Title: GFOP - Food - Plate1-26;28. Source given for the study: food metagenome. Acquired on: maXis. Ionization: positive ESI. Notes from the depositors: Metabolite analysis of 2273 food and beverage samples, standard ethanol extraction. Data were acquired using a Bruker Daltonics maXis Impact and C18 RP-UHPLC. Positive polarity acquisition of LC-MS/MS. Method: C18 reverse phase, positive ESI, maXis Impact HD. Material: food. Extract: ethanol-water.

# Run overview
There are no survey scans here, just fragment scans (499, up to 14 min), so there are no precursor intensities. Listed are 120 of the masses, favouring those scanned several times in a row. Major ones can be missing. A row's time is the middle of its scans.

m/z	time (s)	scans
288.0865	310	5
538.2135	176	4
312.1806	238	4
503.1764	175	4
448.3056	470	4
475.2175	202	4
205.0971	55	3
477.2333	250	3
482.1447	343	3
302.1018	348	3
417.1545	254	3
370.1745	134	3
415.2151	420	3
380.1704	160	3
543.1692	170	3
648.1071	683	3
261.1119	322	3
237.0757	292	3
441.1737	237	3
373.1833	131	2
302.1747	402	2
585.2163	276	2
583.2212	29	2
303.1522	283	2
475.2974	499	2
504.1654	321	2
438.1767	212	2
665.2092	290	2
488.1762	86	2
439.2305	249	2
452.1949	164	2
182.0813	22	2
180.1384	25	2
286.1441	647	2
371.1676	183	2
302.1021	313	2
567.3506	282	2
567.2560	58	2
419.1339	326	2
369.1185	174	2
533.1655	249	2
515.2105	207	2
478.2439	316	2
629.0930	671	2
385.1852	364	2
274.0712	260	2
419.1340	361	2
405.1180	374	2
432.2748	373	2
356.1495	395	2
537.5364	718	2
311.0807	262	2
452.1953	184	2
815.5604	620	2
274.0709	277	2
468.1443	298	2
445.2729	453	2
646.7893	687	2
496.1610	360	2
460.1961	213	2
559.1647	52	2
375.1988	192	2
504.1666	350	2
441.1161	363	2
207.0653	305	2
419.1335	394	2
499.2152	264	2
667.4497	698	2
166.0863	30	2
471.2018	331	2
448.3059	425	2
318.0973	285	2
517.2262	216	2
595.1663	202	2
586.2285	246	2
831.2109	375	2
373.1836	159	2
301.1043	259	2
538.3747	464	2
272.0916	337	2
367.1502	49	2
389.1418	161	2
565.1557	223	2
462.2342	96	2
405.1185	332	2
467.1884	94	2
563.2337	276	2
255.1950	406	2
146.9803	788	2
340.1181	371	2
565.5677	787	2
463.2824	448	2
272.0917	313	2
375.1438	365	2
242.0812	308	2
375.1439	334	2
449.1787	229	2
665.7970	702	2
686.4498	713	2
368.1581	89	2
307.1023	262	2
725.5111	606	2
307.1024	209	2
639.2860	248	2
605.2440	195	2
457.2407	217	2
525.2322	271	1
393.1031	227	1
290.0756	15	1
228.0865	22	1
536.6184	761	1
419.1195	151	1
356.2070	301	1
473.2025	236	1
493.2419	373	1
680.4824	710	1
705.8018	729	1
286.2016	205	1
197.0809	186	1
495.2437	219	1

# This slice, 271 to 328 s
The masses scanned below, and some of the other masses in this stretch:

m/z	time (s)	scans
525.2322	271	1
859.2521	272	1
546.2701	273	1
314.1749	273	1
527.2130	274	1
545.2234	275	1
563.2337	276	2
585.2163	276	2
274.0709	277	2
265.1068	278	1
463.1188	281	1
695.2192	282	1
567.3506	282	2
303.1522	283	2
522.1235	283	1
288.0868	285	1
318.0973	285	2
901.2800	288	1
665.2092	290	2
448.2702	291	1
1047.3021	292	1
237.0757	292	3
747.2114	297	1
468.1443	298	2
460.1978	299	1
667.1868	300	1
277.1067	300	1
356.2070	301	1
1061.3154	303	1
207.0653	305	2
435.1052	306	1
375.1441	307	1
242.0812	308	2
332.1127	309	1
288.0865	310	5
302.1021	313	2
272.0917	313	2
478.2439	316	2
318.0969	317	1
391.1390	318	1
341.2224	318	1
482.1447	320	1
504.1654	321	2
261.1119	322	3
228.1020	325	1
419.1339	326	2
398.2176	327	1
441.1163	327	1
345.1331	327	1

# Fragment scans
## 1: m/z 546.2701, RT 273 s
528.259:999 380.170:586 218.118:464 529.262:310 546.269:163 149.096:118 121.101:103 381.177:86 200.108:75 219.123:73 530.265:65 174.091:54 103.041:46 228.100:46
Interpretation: Neutral losses: H2O to 528.259. Assigned product ions: 528.259 C29H38NO8+, 380.170 C19H26NO7+, 218.118 C13H16NO2+, 149.096 C10H13O+. C29H40NO9+; most likely C29H39NO9 as [M+H]+. No structure assigned. Confidence 0.75.

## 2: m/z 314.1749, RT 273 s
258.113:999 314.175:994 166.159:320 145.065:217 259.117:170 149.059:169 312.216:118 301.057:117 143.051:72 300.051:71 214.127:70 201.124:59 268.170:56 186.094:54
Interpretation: Neutral losses: C4H8 to 258.113. Peaks explained: 268.170 C18H22NO+, 258.113 C15H16NO3+, 166.159 C11H20N+, 149.059 C9H9O2+, 145.065 C10H9O+. Best ion formula, uncertain: C19H24NO3+. Confidence 0.88.

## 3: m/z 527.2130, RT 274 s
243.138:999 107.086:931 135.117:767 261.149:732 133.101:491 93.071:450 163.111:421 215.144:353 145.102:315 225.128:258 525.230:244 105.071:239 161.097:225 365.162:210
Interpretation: Fragment formulas: 243.138 C16H19O2+, 107.086 C8H11+. Best ion formula, uncertain: C25H35O12+. Confidence 0.70.

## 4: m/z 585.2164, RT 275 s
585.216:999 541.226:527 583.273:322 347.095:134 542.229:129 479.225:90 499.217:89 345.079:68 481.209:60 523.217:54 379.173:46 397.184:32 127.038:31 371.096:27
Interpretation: Fragments: 541.226 C24H38NaO12+, 481.209 C24H33O10+, 479.225 C23H36NaO9+, 379.173 C18H28NaO7+, 347.095 C12H20NaO10+, 345.079 C12H18NaO10+. C25H38NaO14+; most likely C25H38O14 as [M+Na]+. No structure assigned. Confidence 0.95.

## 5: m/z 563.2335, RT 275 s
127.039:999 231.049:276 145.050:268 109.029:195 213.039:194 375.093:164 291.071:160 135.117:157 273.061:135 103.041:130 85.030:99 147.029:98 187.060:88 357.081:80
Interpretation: Appears at about the same time as scan 4, and together they fit one molecule, C25H38O14, as [M+Na]+ there and [M+H]+ here. So this ion is probably C25H39O14+.

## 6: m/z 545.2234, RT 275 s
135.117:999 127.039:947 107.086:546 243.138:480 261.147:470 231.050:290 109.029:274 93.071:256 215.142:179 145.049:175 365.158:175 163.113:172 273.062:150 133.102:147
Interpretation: C25H37O13+; most likely C25H36O13 as [M+H]+. No structure assigned. Confidence 0.84.

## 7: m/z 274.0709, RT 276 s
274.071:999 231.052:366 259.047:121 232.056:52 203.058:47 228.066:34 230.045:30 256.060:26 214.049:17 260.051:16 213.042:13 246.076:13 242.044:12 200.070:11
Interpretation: Assigned product ions: 256.060 C14H10NO4+, 230.045 C12H8NO4+, 228.066 C13H10NO3+, 214.049 C12H8NO3+. C14H12NO5+; most likely C14H11NO5 as [M+H]+. No structure assigned. Confidence 0.99.

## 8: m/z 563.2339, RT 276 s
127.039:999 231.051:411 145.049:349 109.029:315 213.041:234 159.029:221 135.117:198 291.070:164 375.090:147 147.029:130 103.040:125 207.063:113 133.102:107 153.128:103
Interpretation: Comes out with scan 4, and together they fit one molecule, C25H38O14, as [M+Na]+ there and [M+H]+ here. That would make the ion C25H39O14+.

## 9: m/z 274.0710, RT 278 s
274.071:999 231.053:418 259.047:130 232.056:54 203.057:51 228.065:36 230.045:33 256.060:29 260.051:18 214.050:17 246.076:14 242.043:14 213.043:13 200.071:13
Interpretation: Fragment formulas: 230.045 C12H8NO4+, 228.065 C13H10NO3+. C14H12NO5+; most likely C14H11NO5 as [M+H]+. No structure assigned. Confidence 0.99.

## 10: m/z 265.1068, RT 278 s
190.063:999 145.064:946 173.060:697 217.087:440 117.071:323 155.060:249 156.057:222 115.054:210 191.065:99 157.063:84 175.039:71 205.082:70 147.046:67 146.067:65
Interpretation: Fragment formulas: 217.087 C13H13O3+, 175.039 C10H7O3+, 173.060 C11H9O2+, 145.064 C10H9O+, 115.054 C9H7+. Composition C14H17O5+; not identified further. Confidence 0.97.
Chance of each structure:
0.06 COC(=O)C=CC=Cc1cc(OC)c(O)c(OC)c1 as [M+H]+
0.05 COc1cc(C2OCC3C(O)OCC23)cc(OC)c1O as [M+H-H2O]+
0.89 not listed

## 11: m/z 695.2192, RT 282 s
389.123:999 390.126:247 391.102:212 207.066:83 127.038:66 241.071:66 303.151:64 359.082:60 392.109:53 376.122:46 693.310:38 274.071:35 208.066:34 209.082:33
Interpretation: Fragment formulas: 391.102 C19H19O9+, 389.123 C20H21O8+, 207.066 C11H11O4+, 127.038 C6H7O3+. C32H39O17+; most likely C32H38O17 as [M+H]+. No structure assigned. Confidence 0.72.

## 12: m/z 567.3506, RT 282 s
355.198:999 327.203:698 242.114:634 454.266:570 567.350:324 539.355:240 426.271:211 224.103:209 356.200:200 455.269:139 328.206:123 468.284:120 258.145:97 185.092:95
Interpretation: Assigned product ions: 539.355 C26H47N6O6+, 454.266 C21H36N5O6+, 426.271 C20H36N5O5+, 355.198 C16H27N4O5+, 327.203 C15H27N4O4+, 242.114 C10H16N3O4+. C27H47N6O7+; most likely C27H46N6O7 as [M+H]+. No structure assigned. Confidence 1.00.
Chance of each structure for C27H46N6O7 [M+H]+:
0.09 Cyclo(glycylleucylvalylleucylprolylseryl), CC(C)CC1N=C(O)C(C(C)C)N=C(O)C(CC(C)C)N=C(O)CN=C(O)C(CO)N=C(O)C2CCCN2C1=O
0.06 CCC(C)C1NC(=O)CNC(=O)C(CO)NC(=O)C2CCCN2C(=O)C(C(C)CC)NC(=O)C(C(C)C)NC1=O (in silico)
0.85 not listed

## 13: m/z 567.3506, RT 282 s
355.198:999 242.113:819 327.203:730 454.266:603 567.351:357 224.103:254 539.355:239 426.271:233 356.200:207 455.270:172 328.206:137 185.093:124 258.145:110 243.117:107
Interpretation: Fragments: 355.198 C16H27N4O5+, 327.203 C15H27N4O4+, 242.113 C10H16N3O4+. C27H47N6O7+; most likely C27H46N6O7 as [M+H]+. No structure assigned. Confidence 1.00. Class: Carboxylic acids and derivatives.
Chance of each structure for C27H46N6O7 [M+H]+:
0.09 Cyclo(glycylleucylvalylleucylprolylseryl), CC(C)CC1N=C(O)C(C(C)C)N=C(O)C(CC(C)C)N=C(O)CN=C(O)C(CO)N=C(O)C2CCCN2C1=O
0.06 CCC(C)C1NC(=O)CNC(=O)C(CO)NC(=O)C2CCCN2C(=O)C(C(C)CC)NC(=O)C(C(C)C)NC1=O (in silico)
0.85 not listed

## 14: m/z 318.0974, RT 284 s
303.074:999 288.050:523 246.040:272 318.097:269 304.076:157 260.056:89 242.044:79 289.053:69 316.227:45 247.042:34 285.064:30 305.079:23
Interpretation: Assigned ions: 288.050 C14H10NO6+, 260.056 C13H10NO5+, 246.040 C12H8NO5+, 242.044 C13H8NO4+. C16H16NO6+; most likely C16H15NO6 as [M+H]+. No structure assigned. Confidence 0.99.

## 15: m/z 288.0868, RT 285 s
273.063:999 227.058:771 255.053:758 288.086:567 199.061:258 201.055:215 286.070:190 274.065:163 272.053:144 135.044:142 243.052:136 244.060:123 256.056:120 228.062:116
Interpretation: Peaks explained: 244.060 C13H10NO4+, 201.055 C12H9O3+, 199.061 C9H11O5+, 135.044 C8H7O2+. C15H14NO5+; most likely C15H13NO5 as [M+H]+. No structure assigned. Confidence 0.98.
Chance of each structure for C15H13NO5 [M+H]+:
0.09 COc1cc2[nH]c3c(O)cccc3c(=O)c2c(O)c1OC (in silico)
0.03 COc1c(O)c(OC)c2c(c1O)-c1nccc(C)c1C2=O (in silico)
0.88 not listed

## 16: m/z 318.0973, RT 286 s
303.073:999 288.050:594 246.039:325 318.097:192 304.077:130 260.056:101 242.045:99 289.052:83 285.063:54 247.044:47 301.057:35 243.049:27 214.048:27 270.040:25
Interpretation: Assigned ions: 288.050 C14H10NO6+, 246.039 C12H8NO5+. C16H16NO6+; most likely C16H15NO6 as [M+H]+. No structure assigned. Confidence 0.99.

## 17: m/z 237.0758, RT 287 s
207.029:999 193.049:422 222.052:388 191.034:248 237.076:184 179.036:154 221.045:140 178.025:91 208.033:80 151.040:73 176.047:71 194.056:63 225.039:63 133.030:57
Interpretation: Assigned ions: 207.029 C10H7O5+, 193.049 C10H9O4+, 191.034 C10H7O4+. C12H13O5+; most likely C12H12O5 as [M+H]+. No structure assigned. Confidence 0.99. Class: Coumarins and derivatives.
Chance of each structure for C12H12O5 [M+H]+:
0.26 5,7,8-Trimethoxycoumarin, COc1cc(OC)c2ccc(=O)oc2c1OC
0.14 5,6,7-Trimethoxycoumarin, COc1cc2oc(=O)ccc2c(OC)c1OC
0.03 5,6,7-trimethoxyisochromen-1-one, COc1cc2c(=O)occc2c(OC)c1OC
0.57 not listed

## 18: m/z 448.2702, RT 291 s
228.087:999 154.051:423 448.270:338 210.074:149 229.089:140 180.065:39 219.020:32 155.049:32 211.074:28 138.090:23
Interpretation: Fragments: 228.087 C10H14NO5+, 154.051 C7H8NO3+. Best ion formula, uncertain: C25H38NO6+. Confidence 0.56.

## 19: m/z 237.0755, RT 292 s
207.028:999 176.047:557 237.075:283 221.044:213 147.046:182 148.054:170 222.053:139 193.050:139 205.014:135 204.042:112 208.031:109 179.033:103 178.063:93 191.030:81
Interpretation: Peaks explained: 207.028 C10H7O5+, 193.050 C10H9O4+. C12H13O5+; most likely C12H12O5 as [M+H]+. No structure assigned. Confidence 0.99.

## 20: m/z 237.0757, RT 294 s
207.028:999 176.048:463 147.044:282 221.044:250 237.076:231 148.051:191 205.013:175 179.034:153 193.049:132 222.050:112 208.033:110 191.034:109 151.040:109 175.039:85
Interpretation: Fragments: 221.044 C11H9O5+, 207.028 C10H7O5+, 179.034 C9H7O4+, 147.044 C9H7O2+. C12H13O5+; most likely C12H12O5 as [M+H]+. No structure assigned. Confidence 0.98.

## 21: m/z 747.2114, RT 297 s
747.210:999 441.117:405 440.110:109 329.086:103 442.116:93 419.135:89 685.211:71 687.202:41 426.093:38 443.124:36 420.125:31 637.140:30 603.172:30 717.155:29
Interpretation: Assigned ions: 685.211 C32H38NaO15+, 603.172 C29H31O14+, 419.135 C21H23O9+, 329.086 C14H17O9+. Tentatively Natsudaidain 3-(4-O-3-hydroxy-3-methylglutaroylglucoside), COc1ccc(-c2oc3c(OC)c(OC)c(OC)c(OC)c3c(=O)c2OC2OC(CO)C(OC(=O)CC(C)(O)CC(=O)O)C(O)C2O)cc1OC or a related isomer (C33H40O18, [M+Na]+). Confidence 0.51.
Chance of each structure for C33H40O18 [M+Na]+:
0.31 Natsudaidain 3-(4-O-3-hydroxy-3-methylglutaroylglucoside), COc1ccc(-c2oc3c(OC)c(OC)c(OC)c(OC)c3c(=O)c2OC2OC(CO)C(OC(=O)CC(C)(O)CC(=O)O)C(O)C2O)cc1OC
0.27 COc1ccc(-c2oc3c(OC)c(OC)c(OC)c(OC)c3c(=O)c2OC2OC(COC(=O)CC(C)(O)CC(=O)O)C(O)C(O)C2O)cc1OC
0.42 not listed

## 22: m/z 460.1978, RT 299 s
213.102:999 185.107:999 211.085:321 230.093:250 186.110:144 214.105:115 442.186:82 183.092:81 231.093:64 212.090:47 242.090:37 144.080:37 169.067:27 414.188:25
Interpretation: Assigned product ions: 230.093 C12H12N3O2+, 213.102 C13H13N2O+, 185.107 C12H13N2+. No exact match. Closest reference: Scequinadoline I, CC(C)C1(O)NC(=O)C(CC2(O)c3ccccc3N3C(=O)C(C)(C)NC32)n2c1nc1ccccc1c2=O ([M+H-H2O]+ 486.2136), shifted by -26.0157 (-C2H2). (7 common, 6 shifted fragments) That gives C25H26N5O4+. The formula is firmer than the structure.

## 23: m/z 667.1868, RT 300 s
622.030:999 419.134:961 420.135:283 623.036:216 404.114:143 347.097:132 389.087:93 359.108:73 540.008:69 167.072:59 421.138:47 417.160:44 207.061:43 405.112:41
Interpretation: Composition C30H35O17+; not identified further. A better scan would help confirm this.

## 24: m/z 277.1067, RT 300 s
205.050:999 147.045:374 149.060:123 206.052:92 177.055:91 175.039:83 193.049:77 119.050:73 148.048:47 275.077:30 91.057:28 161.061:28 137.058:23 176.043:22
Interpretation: C15H17O5+; most likely C15H16O5 as [M+H]+. No structure assigned. Confidence 0.96.

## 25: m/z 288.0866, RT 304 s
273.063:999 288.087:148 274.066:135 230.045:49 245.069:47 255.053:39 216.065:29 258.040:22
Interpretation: C15H14NO5+; most likely C15H13NO5 as [M+H]+. No structure assigned. Confidence 1.00.

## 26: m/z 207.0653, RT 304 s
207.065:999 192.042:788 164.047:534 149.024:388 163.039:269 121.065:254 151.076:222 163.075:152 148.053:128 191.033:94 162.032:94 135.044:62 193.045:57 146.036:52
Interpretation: Assigned ions: 191.033 C10H7O4+, 163.075 C10H11O2+, 163.039 C9H7O3+, 151.076 C9H11O2+, 149.024 C8H5O3+, 121.065 C8H9O+. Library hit: Citropten; C11H10O4; [M+H]+; COc1cc(OC)c2ccc(=O)oc2c1.

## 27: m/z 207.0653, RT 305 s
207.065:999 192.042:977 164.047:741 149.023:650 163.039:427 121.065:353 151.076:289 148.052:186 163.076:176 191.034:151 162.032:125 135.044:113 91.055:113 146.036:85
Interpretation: Fragments: 191.034 C10H7O4+, 163.076 C10H11O2+, 163.039 C9H7O3+, 151.076 C9H11O2+, 149.023 C8H5O3+, 121.065 C8H9O+. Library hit: Citropten; C11H10O4; [M+H]+; COc1cc(OC)c2ccc(=O)oc2c1.

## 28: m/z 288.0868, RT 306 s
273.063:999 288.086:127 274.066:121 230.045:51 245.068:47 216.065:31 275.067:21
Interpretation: C15H14NO5+; most likely C15H13NO5 as [M+H]+. No structure assigned. Confidence 1.00.

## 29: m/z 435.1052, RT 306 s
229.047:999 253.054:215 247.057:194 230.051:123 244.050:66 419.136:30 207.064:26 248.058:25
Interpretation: Appears at about the same time as scan 26, and the two masses fit one molecule, C11H10O4, as [M+H]+ there and [2M+Na]+ here. The ion is then C22H20NaO8+.

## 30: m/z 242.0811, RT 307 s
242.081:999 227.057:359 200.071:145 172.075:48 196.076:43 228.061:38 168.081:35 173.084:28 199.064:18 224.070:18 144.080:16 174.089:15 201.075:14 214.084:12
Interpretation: Assigned product ions: 200.071 C12H10NO2+, 196.076 C13H10NO+, 172.075 C11H10NO+. C14H12NO3+; most likely C14H11NO3 as [M+H]+. No structure assigned. Confidence 1.00.
Chance of each structure for C14H11NO3 [M+H]+:
0.49 1,3-dihydroxy-N-methylacridone, Cn1c2ccccc2c(=O)c2c(O)cc(O)cc21
0.06 3,8-dihydroxy-5-methylphenanthridin-6-one, Cn1c(=O)c2cc(O)ccc2c2ccc(O)cc21
0.05 1,3-dihydroxy-8-methyl-10H-acridin-9-one, Cc1cccc2[nH]c3cc(O)cc(O)c3c(=O)c12
0.40 not listed

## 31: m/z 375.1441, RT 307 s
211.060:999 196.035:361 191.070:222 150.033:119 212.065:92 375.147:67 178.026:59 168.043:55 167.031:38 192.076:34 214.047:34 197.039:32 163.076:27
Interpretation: Peaks explained: 211.060 C10H11O5+, 191.070 C11H11O3+. C20H23O7+; most likely C20H22O7 as [M+H]+. No structure assigned. Confidence 1.00.

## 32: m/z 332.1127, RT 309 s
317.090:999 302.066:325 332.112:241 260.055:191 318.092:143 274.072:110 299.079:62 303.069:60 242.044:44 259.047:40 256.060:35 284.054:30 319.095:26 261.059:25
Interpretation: Fragment formulas: 302.066 C15H12NO6+, 274.072 C14H12NO5+, 260.055 C13H10NO5+, 242.044 C13H8NO4+. Level 3: related to the [M+H]+ ion of buxifoliadine-H, COc1c(O)ccc2c(=O)c3c(O)cc(O)c(OC)c3n(C)c12, with +CH2 (+14.0157 Da). 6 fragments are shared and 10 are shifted. Formula C17H17NO6, [M+H]+. Treat the relationship as a lead only.

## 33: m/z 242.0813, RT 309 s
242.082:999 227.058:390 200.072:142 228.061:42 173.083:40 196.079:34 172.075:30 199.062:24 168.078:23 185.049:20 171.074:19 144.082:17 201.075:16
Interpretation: C14H12NO3+; most likely C14H11NO3 as [M+H]+. No structure assigned. Confidence 1.00.
Chance of each structure for C14H11NO3 [M+H]+:
0.49 1,3-dihydroxy-N-methylacridone, Cn1c2ccccc2c(=O)c2c(O)cc(O)cc21
0.06 3,8-dihydroxy-5-methylphenanthridin-6-one, Cn1c(=O)c2cc(O)ccc2c2ccc(O)cc21
0.05 1,3-dihydroxy-8-methyl-10H-acridin-9-one, Cc1cccc2[nH]c3cc(O)cc(O)c3c(=O)c12
0.40 not listed

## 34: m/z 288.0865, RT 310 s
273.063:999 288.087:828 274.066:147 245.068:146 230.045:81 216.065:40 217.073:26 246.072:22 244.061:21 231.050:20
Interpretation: C15H14NO5+; most likely C15H13NO5 as [M+H]+. No structure assigned. Confidence 1.00.

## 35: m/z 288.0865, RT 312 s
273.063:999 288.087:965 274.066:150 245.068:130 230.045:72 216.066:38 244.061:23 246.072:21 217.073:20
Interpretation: C15H14NO5+; most likely C15H13NO5 as [M+H]+. No structure assigned. Confidence 1.00.

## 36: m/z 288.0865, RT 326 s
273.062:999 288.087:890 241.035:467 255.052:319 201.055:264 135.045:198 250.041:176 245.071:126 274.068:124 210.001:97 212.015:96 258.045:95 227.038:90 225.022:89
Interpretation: C15H14NO5+; most likely C15H13NO5 as [M+H]+. No structure assigned.

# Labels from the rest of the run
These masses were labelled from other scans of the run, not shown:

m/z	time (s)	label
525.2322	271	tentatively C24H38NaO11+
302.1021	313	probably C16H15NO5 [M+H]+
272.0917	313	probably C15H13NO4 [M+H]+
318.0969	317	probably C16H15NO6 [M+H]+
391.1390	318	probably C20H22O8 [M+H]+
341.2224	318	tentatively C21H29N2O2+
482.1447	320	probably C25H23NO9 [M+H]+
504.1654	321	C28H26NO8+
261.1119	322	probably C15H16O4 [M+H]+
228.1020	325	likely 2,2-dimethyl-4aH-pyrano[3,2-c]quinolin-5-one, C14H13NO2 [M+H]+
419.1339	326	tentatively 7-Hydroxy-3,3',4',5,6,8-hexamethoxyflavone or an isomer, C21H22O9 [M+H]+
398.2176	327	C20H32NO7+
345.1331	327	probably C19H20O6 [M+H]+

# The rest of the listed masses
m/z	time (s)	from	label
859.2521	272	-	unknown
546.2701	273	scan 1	probably C29H39NO9 [M+H]+
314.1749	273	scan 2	tentatively C19H24NO3+
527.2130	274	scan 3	tentatively C25H35O12+
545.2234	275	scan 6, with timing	probably [M+H-H2O]+ of the molecule that gives 563.2337 (C25H38O14)
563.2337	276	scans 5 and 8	probably C25H38O14 [M+H]+
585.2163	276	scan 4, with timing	probably [M+Na]+ of the molecule that gives 563.2337 (C25H38O14)
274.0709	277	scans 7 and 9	probably C14H11NO5 [M+H]+
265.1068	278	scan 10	C14H17O5+
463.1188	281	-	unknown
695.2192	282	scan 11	probably C32H38O17 [M+H]+
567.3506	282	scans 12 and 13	probably C27H46N6O7 [M+H]+
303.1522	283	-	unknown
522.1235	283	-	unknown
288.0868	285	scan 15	probably C15H13NO5 [M+H]+
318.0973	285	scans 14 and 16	probably C16H15NO6 [M+H]+
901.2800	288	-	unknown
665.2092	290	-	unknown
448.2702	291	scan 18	tentatively C25H38NO6+
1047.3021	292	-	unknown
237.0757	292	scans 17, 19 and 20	probably C12H12O5 [M+H]+
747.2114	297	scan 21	tentatively Natsudaidain 3-(4-O-3-hydroxy-3-methylglutaroylglucoside) or an isomer, C33H40O18 [M+Na]+
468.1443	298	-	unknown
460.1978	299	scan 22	C25H26N5O4+
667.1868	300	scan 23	probably C30H35O17+
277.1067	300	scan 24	probably C15H16O5 [M+H]+
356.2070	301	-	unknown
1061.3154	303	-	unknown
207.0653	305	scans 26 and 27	putatively Citropten, C11H10O4 [M+H]+
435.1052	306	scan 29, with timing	probably [2M+Na]+ of the molecule that gives 207.0653 (putatively Citropten)
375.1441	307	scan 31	probably C20H22O7 [M+H]+
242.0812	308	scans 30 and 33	probably C14H11NO3 [M+H]+
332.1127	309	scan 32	probably C17H17NO6 [M+H]+
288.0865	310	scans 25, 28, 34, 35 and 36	probably C15H13NO5 [M+H]+
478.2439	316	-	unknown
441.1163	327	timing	probably [M+Na]+ of the molecule that gives 419.1339 (tentatively 7-Hydroxy-3,3',4',5,6,8-hexamethoxyflavone or an isomer)

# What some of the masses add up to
- At 276 s, 3 masses probably come from one molecule, C25H38O14: 563.2337 [M+H]+, 585.2163 [M+Na]+ and 545.2234 [M+H-H2O]+.
- At 305 s, 2 masses probably come from one molecule, putatively Citropten (C11H10O4): 207.0653 [M+H]+ and 435.1052 [2M+Na]+.
- At 326 s, 2 masses probably come from one molecule, tentatively 7-Hydroxy-3,3',4',5,6,8-hexamethoxyflavone or an isomer (C21H22O9): 419.1339 [M+H]+ and 441.1163 [M+Na]+.